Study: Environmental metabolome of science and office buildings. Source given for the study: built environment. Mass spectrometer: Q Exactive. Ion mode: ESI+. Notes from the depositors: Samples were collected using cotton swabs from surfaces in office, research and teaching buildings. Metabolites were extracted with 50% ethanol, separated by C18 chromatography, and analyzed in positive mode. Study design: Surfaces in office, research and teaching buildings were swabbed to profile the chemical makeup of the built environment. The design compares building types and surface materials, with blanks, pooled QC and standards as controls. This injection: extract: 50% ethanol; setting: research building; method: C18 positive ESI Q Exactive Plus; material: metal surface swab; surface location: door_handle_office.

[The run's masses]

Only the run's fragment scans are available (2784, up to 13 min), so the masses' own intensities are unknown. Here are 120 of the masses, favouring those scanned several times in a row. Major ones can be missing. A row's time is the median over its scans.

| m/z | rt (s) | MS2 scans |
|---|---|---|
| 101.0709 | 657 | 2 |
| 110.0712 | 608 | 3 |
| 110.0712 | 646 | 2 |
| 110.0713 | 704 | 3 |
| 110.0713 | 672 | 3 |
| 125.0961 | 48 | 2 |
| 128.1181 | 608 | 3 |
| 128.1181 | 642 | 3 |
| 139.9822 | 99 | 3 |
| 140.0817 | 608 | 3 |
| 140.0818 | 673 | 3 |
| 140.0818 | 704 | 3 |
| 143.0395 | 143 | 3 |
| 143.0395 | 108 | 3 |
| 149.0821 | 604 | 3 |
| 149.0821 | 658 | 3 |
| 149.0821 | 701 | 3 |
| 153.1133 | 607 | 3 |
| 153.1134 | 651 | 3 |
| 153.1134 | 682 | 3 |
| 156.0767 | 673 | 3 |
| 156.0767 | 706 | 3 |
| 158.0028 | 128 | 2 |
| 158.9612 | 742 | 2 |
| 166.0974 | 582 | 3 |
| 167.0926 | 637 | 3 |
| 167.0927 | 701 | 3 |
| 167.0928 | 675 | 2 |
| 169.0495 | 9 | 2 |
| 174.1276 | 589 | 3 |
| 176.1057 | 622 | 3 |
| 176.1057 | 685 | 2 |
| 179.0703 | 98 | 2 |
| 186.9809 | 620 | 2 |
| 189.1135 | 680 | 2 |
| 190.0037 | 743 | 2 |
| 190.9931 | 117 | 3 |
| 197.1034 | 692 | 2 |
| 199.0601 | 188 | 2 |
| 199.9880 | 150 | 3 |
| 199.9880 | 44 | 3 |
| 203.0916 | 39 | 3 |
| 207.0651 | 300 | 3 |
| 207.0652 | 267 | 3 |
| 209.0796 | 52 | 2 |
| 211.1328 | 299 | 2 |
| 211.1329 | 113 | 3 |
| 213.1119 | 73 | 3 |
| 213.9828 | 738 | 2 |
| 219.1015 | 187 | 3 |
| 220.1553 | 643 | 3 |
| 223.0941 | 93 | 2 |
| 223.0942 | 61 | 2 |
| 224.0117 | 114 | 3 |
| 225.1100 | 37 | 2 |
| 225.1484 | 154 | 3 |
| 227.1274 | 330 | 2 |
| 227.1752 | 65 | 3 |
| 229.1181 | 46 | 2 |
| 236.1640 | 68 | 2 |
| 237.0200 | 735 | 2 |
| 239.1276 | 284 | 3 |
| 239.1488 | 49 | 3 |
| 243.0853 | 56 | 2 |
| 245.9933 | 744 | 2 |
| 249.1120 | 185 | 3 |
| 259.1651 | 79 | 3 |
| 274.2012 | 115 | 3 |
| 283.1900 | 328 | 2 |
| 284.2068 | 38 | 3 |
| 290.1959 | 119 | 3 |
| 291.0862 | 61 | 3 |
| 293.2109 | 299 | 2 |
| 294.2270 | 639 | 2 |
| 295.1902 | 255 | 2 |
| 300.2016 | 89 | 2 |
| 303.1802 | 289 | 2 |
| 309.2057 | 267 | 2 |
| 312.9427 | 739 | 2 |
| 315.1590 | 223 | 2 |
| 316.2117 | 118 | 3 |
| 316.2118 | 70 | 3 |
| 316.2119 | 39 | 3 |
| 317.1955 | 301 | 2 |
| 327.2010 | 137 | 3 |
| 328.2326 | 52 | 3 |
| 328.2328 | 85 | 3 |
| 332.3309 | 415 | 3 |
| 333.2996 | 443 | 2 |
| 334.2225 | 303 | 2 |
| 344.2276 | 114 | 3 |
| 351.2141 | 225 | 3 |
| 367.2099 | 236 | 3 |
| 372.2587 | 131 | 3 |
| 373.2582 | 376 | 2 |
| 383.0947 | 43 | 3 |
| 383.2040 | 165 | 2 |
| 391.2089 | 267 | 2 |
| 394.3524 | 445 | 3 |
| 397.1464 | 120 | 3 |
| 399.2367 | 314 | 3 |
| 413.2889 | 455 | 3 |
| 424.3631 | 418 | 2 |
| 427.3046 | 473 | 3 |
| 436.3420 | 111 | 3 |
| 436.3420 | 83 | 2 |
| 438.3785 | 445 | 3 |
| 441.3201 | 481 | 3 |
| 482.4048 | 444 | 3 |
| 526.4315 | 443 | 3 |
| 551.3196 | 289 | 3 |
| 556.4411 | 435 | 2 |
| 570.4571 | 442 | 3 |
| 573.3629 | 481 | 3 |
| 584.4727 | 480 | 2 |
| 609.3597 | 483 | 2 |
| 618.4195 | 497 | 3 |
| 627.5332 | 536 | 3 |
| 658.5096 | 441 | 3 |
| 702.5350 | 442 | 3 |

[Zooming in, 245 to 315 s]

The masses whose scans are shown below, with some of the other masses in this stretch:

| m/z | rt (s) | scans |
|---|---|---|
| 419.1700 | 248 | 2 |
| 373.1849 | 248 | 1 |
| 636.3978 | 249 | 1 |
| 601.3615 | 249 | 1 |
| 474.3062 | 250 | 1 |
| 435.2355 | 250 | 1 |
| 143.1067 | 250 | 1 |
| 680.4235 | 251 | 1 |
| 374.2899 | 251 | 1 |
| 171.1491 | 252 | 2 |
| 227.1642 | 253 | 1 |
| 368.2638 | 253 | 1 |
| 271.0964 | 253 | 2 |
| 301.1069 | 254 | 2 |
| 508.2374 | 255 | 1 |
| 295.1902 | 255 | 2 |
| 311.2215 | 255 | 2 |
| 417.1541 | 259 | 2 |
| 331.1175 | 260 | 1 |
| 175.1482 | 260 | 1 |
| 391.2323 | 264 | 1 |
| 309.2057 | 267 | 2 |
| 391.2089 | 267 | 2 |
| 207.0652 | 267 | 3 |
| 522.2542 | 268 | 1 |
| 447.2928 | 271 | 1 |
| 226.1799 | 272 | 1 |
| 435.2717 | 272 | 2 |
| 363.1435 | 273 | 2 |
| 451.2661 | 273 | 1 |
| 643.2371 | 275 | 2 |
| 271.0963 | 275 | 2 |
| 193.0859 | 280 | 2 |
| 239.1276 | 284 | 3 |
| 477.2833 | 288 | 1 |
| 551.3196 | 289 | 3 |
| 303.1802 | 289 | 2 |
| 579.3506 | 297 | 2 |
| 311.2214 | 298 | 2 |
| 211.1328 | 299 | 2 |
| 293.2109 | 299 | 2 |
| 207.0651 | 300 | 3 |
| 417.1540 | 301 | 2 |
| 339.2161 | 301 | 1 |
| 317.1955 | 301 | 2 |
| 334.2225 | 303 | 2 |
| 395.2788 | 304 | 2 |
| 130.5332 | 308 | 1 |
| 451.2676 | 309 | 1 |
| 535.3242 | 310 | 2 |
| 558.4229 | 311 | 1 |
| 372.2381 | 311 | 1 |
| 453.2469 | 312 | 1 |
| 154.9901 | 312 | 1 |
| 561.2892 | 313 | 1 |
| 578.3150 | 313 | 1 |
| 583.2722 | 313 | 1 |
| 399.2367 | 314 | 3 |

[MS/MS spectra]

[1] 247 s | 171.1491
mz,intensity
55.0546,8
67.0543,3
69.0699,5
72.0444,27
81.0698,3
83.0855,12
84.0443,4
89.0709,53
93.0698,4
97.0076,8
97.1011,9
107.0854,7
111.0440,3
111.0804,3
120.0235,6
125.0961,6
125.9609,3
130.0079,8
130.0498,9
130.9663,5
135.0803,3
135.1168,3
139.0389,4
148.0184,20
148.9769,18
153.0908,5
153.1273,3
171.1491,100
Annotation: Tentatively 3-Cyclohexyl-1,1-dimethylurea, CN(C)C(=O)NC1CCCCC1 or a related isomer (C9H18N2O, [M+H]+). Confidence 0.56.
Assigned peaks: 55.0546 C4H7+ | 67.0543 C5H7+ | 69.0699 C5H9+ | 72.0444 C3H6NO+ (loss of C6H13N) | 81.0698 C6H9+ (loss of C3H10N2O) | 83.0855 C6H11+ (loss of C3H8N2O) | 84.0443 C4H6NO+ (loss of C5H13N) | 89.0709 C3H9N2O+ (loss of C6H10) | 93.0698 C7H9+ | 97.1011 C7H13+ (loss of C2H6N2O) | 107.0854 C8H11+ | 111.0804 C7H11O+ (loss of C2H8N2) | 125.0961 C8H13O+ (loss of CH6N2) | 171.1491 C9H19N2O+ (precursor)
Structure candidates for C9H18N2O [M+H]+, most likely first: 3-Cyclohexyl-1,1-dimethylurea, CN(C)C(=O)NC1CCCCC1 (0.48) | other (0.52)

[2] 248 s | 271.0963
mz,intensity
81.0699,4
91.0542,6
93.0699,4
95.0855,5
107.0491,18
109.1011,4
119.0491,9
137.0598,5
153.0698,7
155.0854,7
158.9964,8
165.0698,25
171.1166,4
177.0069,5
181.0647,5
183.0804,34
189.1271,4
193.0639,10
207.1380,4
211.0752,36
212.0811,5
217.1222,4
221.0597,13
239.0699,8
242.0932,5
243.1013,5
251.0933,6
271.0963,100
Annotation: Tentatively COc1cc(C=Cc2ccc(O)c(C=O)c2)ccc1O or a related isomer (C16H14O4, [M+H]+). Confidence 0.50.
Assigned peaks: 81.0699 C6H9+ | 91.0542 C7H7+ | 93.0699 C7H9+ | 107.0491 C7H7O+ | 119.0491 C8H7O+ | 137.0598 C8H9O2+ | 153.0698 C12H9+ | 155.0854 C12H11+ | 165.0698 C13H9+ | 171.1166 C13H15+ (loss of C3O4) | 181.0647 C13H9O+ (loss of C3H6O3) | 183.0804 C13H11O+ (loss of C3H4O3) | 193.0639 C14H9O+ (loss of C2H6O3) | 211.0752 C14H11O2+ (loss of C2H4O2) | 221.0597 C15H9O2+ | 239.0699 C15H11O3+ (loss of CH4O) | 242.0932 C15H14O3+• | 243.1013 C15H15O3+ (loss of CO) | 271.0963 C16H15O4+ (precursor)
Structure candidates for C16H14O4 [M+H]+, most likely first: COc1cc(C=Cc2ccc(O)c(C=O)c2)ccc1O (0.12) | COc1cc(C=Cc2ccc(O)cc2)cc(C=O)c1O (in silico) (0.05) | other (0.83)

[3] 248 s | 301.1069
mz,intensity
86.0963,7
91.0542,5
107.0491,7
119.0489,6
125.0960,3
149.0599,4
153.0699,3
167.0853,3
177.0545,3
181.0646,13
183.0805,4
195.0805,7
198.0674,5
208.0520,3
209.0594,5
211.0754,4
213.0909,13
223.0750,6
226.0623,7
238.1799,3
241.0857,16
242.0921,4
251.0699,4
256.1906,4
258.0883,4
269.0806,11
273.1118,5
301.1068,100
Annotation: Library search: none. No formula scored well. Mass differences fit CO to 273.1118, CH4O to 269.0806, C2H4O2 to 241.0857. Low-mass fragments fit 107.0491 C7H7O+, 91.0542 C7H7+, 86.0963 C5H12N+. Commonly read as 91.0542 (benzyl or tropylium), 86.0963 (leucine or isoleucine immonium), though other structures fit.

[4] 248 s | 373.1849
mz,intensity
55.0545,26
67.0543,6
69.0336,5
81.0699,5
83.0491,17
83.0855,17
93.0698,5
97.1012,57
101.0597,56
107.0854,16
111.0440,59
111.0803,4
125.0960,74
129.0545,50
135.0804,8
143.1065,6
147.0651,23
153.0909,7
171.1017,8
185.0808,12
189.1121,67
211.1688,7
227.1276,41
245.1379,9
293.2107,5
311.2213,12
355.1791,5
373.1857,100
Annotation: Best ion formula, uncertain: C18H29O8+. A better scan would help confirm this. Confidence 0.68.
Assigned peaks: 55.0545 C4H7+ | 67.0543 C5H7+ | 69.0336 C4H5O+ | 81.0699 C6H9+ | 83.0491 C5H7O+ | 83.0855 C6H11+ | 93.0698 C7H9+ | 97.1012 C7H13+ | 101.0597 C5H9O2+ | 107.0854 C8H11+ | 111.0440 C6H7O2+ | 111.0803 C7H11O+ | 125.0960 C8H13O+ | 129.0545 C6H9O3+ | 135.0804 C9H11O+ | 143.1065 C8H15O2+ | 147.0651 C6H11O4+ | 153.0909 C9H13O2+ | 171.1017 C9H15O3+ | 185.0808 C9H13O4+ | 189.1121 C9H17O4+ | 211.1688 C13H23O2+ | 227.1276 C12H19O4+ | 245.1379 C12H21O5+ | 373.1857 C18H29O8+ (precursor)

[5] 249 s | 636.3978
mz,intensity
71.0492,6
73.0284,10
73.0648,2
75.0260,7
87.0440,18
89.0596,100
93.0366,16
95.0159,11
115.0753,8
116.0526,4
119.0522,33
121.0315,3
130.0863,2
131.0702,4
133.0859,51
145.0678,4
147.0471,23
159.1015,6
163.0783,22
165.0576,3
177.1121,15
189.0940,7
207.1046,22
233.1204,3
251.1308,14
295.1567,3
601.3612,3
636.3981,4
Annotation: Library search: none. No formula scored well. Low-mass fragments fit 159.1015 C8H15O3+, 133.0859 C6H13O3+, 115.0753 C6H11O2+, 89.0596 C4H9O2+, 87.0440 C4H7O2+, 73.0284 C3H5O2+, 71.0492 C4H7O+. Commonly read as 133.0859 (polyethylene glycol unit), 89.0596 (polyethylene glycol unit), though other structures fit.

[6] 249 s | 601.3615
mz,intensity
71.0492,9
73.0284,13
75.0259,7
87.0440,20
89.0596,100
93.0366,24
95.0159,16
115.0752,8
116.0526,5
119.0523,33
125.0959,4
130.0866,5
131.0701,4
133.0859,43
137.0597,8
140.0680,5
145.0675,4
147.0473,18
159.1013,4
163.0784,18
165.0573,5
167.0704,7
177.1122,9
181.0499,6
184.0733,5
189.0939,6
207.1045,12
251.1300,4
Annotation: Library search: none. Tentative formulas, best first: C28H57O11S+, score 0.13. Low-mass fragments fit 167.0704 C9H11O3+, 137.0597 C8H9O2+, 133.0859 C6H13O3+, 115.0752 C6H11O2+, 89.0596 C4H9O2+, 87.0440 C4H7O2+, 73.0284 C3H5O2+, 71.0492 C4H7O+. Commonly read as 133.0859 (polyethylene glycol unit), 89.0596 (polyethylene glycol unit), though other structures fit.

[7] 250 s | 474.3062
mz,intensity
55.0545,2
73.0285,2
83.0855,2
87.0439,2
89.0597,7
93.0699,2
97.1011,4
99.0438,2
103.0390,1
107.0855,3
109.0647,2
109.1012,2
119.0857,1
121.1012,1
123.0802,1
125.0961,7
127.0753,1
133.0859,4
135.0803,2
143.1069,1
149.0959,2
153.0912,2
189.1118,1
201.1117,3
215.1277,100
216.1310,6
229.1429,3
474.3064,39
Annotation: Best ion formula, uncertain: C24H44NO8+. Confidence 0.57.
Assigned peaks: 89.0597 C4H9O2+ | 97.1011 C7H13+ | 125.0961 C8H13O+ | 215.1277 C11H19O4+ | 474.3064 C24H44NO8+ (precursor)

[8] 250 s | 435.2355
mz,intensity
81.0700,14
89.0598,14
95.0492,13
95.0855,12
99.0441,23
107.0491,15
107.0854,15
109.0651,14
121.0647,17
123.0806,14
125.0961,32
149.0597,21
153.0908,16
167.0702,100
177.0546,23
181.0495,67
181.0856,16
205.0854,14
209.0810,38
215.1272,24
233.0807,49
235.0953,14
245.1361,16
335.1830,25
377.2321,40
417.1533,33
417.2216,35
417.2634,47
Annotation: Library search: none. Tentative formulas, best first: C22H36NaO7+, score 0.65. Top candidate: [M+Na]+ of C22H36O7. Assuming C22H36NaO7+: peaks explained: 377.2321 C22H33O5+, 335.1830 C17H28NaO5+, 245.1361 C10H22NaO5+, 233.0807 C13H13O4+, 215.1272 C11H19O4+, 209.0810 C11H13O4+, 205.0854 C12H13O3+, 181.0856 C10H13O3+, 181.0495 C9H9O4+, 177.0546 C10H9O3+, 167.0702 C9H11O3+, 153.0908 C9H13O2+, 149.0597 C9H9O2+, 125.0961 C8H13O+, 123.0806 C8H11O+, 121.0647 C8H9O+, 109.0651 C7H9O+, 107.0854 C8H11+, 107.0491 C7H7O+, 99.0441 C5H7O2+, 95.0855 C7H11+, 95.0492 C6H7O+, 89.0598 C4H9O2+, 81.0700 C6H9+.

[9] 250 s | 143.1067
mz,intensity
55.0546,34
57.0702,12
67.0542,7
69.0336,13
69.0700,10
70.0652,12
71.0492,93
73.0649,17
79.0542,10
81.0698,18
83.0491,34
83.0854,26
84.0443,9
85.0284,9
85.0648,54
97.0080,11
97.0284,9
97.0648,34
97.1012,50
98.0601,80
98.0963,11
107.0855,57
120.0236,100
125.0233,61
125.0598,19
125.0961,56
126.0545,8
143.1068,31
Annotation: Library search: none. No formula scored well. Mass differences fit H2O to 125.0961, 2 H2O to 107.0855, CH2O2 to 97.1012, C2H6O to 97.0648. Low-mass fragments fit 125.0961 C8H13O+, 98.0963 C6H12N+, 98.0601 C5H8NO+, 97.1012 C7H13+, 97.0648 C6H9O+, 85.0648 C5H9O+, 85.0284 C4H5O2+, 84.0443 C4H6NO+, 83.0854 C6H11+, 83.0491 C5H7O+, 81.0698 C6H9+, 73.0649 C4H9O+, 71.0492 C4H7O+, 70.0652 C4H8N+, 69.0700 C5H9+, 69.0336 C4H5O+, 67.0542 C5H7+, 57.0702 C4H9+, 55.0546 C4H7+.

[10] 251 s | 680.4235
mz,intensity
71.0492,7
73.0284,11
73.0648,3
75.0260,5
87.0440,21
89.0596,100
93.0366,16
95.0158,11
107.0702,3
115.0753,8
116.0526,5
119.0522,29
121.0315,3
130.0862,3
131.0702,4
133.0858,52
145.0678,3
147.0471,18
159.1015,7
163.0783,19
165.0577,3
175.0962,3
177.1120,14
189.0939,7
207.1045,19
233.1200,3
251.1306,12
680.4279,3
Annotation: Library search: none. No formula scored well. Low-mass fragments fit 159.1015 C8H15O3+, 133.0858 C6H13O3+, 115.0753 C6H11O2+, 89.0596 C4H9O2+, 87.0440 C4H7O2+, 73.0284 C3H5O2+, 71.0492 C4H7O+. Commonly read as 133.0858 (polyethylene glycol unit), 89.0596 (polyethylene glycol unit), though other structures fit.

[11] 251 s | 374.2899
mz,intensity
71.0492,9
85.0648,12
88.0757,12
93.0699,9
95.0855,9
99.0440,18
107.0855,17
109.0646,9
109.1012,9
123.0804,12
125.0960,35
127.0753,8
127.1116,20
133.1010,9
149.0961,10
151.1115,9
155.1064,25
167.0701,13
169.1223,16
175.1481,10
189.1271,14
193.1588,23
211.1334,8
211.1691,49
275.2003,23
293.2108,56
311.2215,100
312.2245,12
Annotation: Ion formula C20H40NO5+; adduct and structure open. A better scan would help confirm this. Confidence 0.91.
Assigned peaks: 71.0492 C4H7O+ | 85.0648 C5H9O+ | 93.0699 C7H9+ | 95.0855 C7H11+ | 99.0440 C5H7O2+ | 107.0855 C8H11+ | 109.0646 C7H9O+ | 109.1012 C8H13+ | 123.0804 C8H11O+ | 125.0960 C8H13O+ | 127.0753 C7H11O2+ | 127.1116 C8H15O+ | 133.1010 C10H13+ | 149.0961 C10H13O+ | 151.1115 C10H15O+ | 155.1064 C9H15O2+ | 167.0701 C9H11O3+ | 169.1223 C10H17O2+ | 175.1481 C13H19+ | 189.1271 C13H17O+ | 193.1588 C13H21O+ | 211.1691 C13H23O2+ | 275.2003 C18H27O2+ | 293.2108 C18H29O3+ | 311.2215 C18H31O4+

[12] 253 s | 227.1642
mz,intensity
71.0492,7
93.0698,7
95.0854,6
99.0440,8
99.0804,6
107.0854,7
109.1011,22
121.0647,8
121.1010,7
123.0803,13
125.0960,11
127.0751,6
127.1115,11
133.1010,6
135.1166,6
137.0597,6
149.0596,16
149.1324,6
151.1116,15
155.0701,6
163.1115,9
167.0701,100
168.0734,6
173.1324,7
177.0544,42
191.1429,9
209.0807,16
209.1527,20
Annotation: Likely formula C13H22O3 ([M+H]+, ion C13H23O3+). Much of the strong signal is not assigned to this ion.

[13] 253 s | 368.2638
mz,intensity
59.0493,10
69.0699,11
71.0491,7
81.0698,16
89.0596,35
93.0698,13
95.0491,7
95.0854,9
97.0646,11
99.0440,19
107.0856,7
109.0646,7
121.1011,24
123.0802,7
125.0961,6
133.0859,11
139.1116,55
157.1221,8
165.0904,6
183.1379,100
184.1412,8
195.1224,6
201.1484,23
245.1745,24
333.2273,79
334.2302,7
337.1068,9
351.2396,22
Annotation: Likely formula C17H34O7 ([M+NH4]+, ion C17H38NO7+). Confidence 0.97.
Assigned peaks: 59.0493 C3H7O+ | 69.0699 C5H9+ | 71.0491 C4H7O+ | 81.0698 C6H9+ | 89.0596 C4H9O2+ | 93.0698 C7H9+ | 95.0491 C6H7O+ | 95.0854 C7H11+ | 97.0646 C6H9O+ | 99.0440 C5H7O2+ | 107.0856 C8H11+ | 109.0646 C7H9O+ | 121.1011 C9H13+ | 123.0802 C8H11O+ | 125.0961 C8H13O+ | 133.0859 C6H13O3+ | 139.1116 C9H15O+ | 157.1221 C9H17O2+ | 165.0904 C10H13O2+ | 183.1379 C11H19O2+ | 195.1224 C8H19O5+ | 201.1484 C11H21O3+ | 333.2273 C17H33O6+ (loss of H2O + NH3)

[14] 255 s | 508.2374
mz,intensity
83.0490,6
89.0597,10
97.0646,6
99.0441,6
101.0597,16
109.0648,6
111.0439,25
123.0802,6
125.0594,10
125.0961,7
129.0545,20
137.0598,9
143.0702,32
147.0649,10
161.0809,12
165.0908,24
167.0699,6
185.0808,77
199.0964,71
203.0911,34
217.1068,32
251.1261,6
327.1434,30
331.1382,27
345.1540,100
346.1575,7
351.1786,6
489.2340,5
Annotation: Likely formula C22H34O12 ([M+NH4]+, ion C22H38NO12+). Confidence 0.93.
Assigned peaks: 83.0490 C5H7O+ | 89.0597 C4H9O2+ | 97.0646 C6H9O+ | 99.0441 C5H7O2+ | 101.0597 C5H9O2+ | 109.0648 C7H9O+ | 111.0439 C6H7O2+ | 123.0802 C8H11O+ | 125.0594 C7H9O2+ | 125.0961 C8H13O+ | 129.0545 C6H9O3+ | 137.0598 C8H9O2+ | 143.0702 C7H11O3+ | 147.0649 C6H11O4+ | 161.0809 C7H13O4+ | 165.0908 C10H13O2+ | 167.0699 C9H11O3+ | 185.0808 C9H13O4+ | 199.0964 C10H15O4+ | 203.0911 C9H15O5+ | 217.1068 C10H17O5+ | 327.1434 C16H23O7+ | 331.1382 C15H23O8+ | 345.1540 C16H25O8+

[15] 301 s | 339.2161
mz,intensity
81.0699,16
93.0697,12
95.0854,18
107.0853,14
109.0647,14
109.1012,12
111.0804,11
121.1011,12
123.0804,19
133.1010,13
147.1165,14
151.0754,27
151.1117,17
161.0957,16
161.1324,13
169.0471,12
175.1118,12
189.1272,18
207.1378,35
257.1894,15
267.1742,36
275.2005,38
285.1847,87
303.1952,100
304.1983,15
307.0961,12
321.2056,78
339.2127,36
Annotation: Ion formula C19H31O5+; adduct and structure open. Confidence 0.99.
Assigned peaks: 81.0699 C6H9+ | 93.0697 C7H9+ | 95.0854 C7H11+ | 107.0853 C8H11+ | 109.0647 C7H9O+ | 109.1012 C8H13+ | 111.0804 C7H11O+ | 121.1011 C9H13+ | 123.0804 C8H11O+ | 133.1010 C10H13+ | 147.1165 C11H15+ | 151.0754 C9H11O2+ | 151.1117 C10H15O+ | 161.0957 C11H13O+ | 161.1324 C12H17+ | 175.1118 C12H15O+ | 189.1272 C13H17O+ | 207.1378 C13H19O2+ | 257.1894 C18H25O+ | 267.1742 C19H23O+ | 275.2005 C18H27O2+ (loss of CH2O2 + H2O) | 285.1847 C19H25O2+ (loss of 3 H2O) | 303.1952 C19H27O3+ (loss of 2 H2O) | 321.2056 C19H29O4+ (loss of H2O) | 339.2127 C19H31O5+ (precursor)

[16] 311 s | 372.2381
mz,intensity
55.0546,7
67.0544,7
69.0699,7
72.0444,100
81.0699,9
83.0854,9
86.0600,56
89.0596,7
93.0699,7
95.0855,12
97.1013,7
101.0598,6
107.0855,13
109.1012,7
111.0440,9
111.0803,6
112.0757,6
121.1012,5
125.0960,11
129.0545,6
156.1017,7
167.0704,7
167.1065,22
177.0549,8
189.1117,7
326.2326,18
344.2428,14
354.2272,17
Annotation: Ion formula C19H34NO6+; adduct and structure open. Confidence 0.98.
Assigned peaks: 55.0546 C4H7+ | 67.0544 C5H7+ | 69.0699 C5H9+ | 72.0444 C3H6NO+ | 81.0699 C6H9+ | 83.0854 C6H11+ | 86.0600 C4H8NO+ | 89.0596 C4H9O2+ | 93.0699 C7H9+ | 95.0855 C7H11+ | 97.1013 C7H13+ | 101.0598 C5H9O2+ | 107.0855 C8H11+ | 109.1012 C8H13+ | 111.0440 C6H7O2+ | 111.0803 C7H11O+ | 112.0757 C6H10NO+ | 121.1012 C9H13+ | 125.0960 C8H13O+ | 129.0545 C6H9O3+ | 156.1017 C8H14NO2+ | 167.0704 C9H11O3+ | 167.1065 C10H15O2+ | 177.0549 C10H9O3+ | 189.1117 C9H17O4+ | 326.2326 C18H32NO4+ (loss of CH2O2) | 344.2428 C18H34NO5+ (loss of CO) | 354.2272 C19H32NO5+ (loss of H2O)

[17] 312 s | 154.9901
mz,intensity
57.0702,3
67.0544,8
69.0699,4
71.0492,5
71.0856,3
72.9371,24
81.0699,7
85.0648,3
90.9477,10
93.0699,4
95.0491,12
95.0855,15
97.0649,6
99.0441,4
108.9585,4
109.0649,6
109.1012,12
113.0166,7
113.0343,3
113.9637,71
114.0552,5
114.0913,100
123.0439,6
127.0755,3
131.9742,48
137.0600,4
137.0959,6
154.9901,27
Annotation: Likely iron adduct ion: FeC4H7N2O+. A better scan would help confirm this. Confidence 0.94.

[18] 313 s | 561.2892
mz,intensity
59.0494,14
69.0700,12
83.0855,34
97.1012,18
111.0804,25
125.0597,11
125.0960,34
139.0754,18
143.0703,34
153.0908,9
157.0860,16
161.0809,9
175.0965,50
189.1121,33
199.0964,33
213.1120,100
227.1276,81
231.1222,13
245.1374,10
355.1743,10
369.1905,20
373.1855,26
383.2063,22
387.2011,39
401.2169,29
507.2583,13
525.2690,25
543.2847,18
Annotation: Best ion formula, uncertain: C27H45O12+.
Assigned peaks: 59.0494 C3H7O+ | 69.0700 C5H9+ | 83.0855 C6H11+ | 97.1012 C7H13+ | 111.0804 C7H11O+ | 125.0597 C7H9O2+ | 125.0960 C8H13O+ | 139.0754 C8H11O2+ | 143.0703 C7H11O3+ | 153.0908 C9H13O2+ | 157.0860 C8H13O3+ | 161.0809 C7H13O4+ | 175.0965 C8H15O4+ | 189.1121 C9H17O4+ | 199.0964 C10H15O4+ | 213.1120 C11H17O4+ | 227.1276 C12H19O4+ | 231.1222 C11H19O5+ | 245.1374 C12H21O5+ | 355.1743 C18H27O7+ | 369.1905 C19H29O7+ | 373.1855 C18H29O8+ | 383.2063 C20H31O7+ | 387.2011 C19H31O8+ | 401.2169 C20H33O8+ | 507.2583 C27H39O9+ (loss of 3 H2O) | 525.2690 C27H41O10+ (loss of 2 H2O)

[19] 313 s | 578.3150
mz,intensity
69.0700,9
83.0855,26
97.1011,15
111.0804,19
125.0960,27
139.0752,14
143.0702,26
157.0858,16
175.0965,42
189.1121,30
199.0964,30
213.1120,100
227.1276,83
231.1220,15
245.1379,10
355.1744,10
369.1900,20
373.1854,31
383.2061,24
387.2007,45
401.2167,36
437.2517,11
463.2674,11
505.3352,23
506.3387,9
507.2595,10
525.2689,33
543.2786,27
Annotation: Best ion formula, uncertain: C27H48NO12+.
Assigned peaks: 69.0700 C5H9+ | 83.0855 C6H11+ | 97.1011 C7H13+ | 111.0804 C7H11O+ | 125.0960 C8H13O+ | 139.0752 C8H11O2+ | 143.0702 C7H11O3+ | 157.0858 C8H13O3+ | 175.0965 C8H15O4+ | 189.1121 C9H17O4+ | 199.0964 C10H15O4+ | 213.1120 C11H17O4+ | 227.1276 C12H19O4+ | 231.1220 C11H19O5+ | 245.1379 C12H21O5+ | 355.1744 C18H27O7+ | 369.1900 C19H29O7+ | 373.1854 C18H29O8+ | 383.2061 C20H31O7+ | 387.2007 C19H31O8+ | 401.2167 C20H33O8+ | 437.2517 C24H37O7+ | 463.2674 C26H39O7+ | 507.2595 C27H39O9+ | 525.2689 C27H41O10+ (loss of 2 H2O + NH3) | 543.2786 C27H43O11+ (loss of H2O + NH3)

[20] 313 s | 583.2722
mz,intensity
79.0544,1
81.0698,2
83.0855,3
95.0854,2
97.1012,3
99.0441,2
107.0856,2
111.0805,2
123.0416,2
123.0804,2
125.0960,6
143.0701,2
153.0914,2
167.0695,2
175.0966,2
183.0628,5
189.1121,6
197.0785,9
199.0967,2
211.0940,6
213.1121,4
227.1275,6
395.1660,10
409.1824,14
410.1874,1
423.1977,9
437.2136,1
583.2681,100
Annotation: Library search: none. No formula scored well. Low-mass fragments fit 153.0914 C9H13O2+, 143.0701 C7H11O3+, 125.0960 C8H13O+, 123.0804 C8H11O+, 111.0805 C7H11O+, 107.0856 C8H11+, 99.0441 C5H7O2+, 97.1012 C7H13+, 95.0854 C7H11+, 83.0855 C6H11+, 81.0698 C6H9+, 79.0544 C6H7+.

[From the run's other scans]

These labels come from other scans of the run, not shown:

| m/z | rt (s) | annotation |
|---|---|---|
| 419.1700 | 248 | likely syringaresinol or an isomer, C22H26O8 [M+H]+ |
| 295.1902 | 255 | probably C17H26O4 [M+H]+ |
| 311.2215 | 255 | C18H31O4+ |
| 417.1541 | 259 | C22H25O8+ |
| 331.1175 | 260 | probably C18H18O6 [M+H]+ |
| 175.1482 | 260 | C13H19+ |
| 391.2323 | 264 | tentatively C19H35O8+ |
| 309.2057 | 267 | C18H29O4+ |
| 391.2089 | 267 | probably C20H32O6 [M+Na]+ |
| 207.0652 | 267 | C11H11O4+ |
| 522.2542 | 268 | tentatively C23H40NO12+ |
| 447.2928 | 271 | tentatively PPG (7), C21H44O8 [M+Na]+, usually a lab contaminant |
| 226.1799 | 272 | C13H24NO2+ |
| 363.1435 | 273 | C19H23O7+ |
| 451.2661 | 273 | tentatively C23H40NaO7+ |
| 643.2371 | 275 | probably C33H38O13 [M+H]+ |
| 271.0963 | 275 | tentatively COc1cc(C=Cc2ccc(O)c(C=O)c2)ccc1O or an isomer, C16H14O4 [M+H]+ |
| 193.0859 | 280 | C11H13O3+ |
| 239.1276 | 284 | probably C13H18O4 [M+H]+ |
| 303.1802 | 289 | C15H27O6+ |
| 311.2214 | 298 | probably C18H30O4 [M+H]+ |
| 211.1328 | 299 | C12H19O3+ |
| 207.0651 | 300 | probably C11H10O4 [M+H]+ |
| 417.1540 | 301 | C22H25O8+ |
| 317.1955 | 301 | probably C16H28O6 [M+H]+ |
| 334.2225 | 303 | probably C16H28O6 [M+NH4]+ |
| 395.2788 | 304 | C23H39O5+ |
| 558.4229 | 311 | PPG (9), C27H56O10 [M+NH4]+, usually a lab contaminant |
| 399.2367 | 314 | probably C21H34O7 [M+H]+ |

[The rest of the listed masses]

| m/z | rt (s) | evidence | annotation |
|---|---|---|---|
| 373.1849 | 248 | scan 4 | tentatively C18H29O8+ |
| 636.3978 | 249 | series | likely a PEG-type polymer or detergent, one of a series with steps of C2H4O |
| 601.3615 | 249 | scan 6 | unknown |
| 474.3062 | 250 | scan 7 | tentatively C24H44NO8+ |
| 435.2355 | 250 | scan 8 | unknown |
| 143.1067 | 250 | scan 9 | unknown |
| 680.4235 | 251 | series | likely a PEG-type polymer or detergent, one of a series with steps of C2H4O |
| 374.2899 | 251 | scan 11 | probably C20H40NO5+ |
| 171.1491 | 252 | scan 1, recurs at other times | tentatively 3-Cyclohexyl-1,1-dimethylurea or an isomer, C9H18N2O [M+H]+ (perhaps background, or a peak's tail) |
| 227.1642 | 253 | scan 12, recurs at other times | probably C13H22O3 [M+H]+ (the spectrum may be mixed) (perhaps background, or a peak's tail) |
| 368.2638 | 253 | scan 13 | probably C17H34O7 [M+NH4]+ |
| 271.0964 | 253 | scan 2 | tentatively COc1cc(C=Cc2ccc(O)c(C=O)c2)ccc1O or an isomer, C16H14O4 [M+H]+ |
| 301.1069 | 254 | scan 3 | unknown |
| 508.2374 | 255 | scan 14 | probably C22H34O12 [M+NH4]+ |
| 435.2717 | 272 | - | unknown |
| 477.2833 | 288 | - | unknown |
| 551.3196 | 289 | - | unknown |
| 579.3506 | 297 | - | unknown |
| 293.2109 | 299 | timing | probably [M+H-H2O]+ of the molecule that gives 311.2214 (C18H30O4) |
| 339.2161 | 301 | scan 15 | C19H31O5+ |
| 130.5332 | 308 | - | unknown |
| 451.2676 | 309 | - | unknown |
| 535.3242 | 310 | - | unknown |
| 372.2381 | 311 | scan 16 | C19H34NO6+ |
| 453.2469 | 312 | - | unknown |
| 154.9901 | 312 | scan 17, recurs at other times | probably an iron adduct ion (perhaps background, or a peak's tail) |
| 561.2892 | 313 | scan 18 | tentatively C27H45O12+ |
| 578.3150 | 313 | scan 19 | tentatively C27H48NO12+ |
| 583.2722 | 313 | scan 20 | unknown |

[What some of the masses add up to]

- At 298 s, 2 masses probably come from one molecule, C18H30O4: 311.2214 [M+H]+ and 293.2109 [M+H-H2O]+.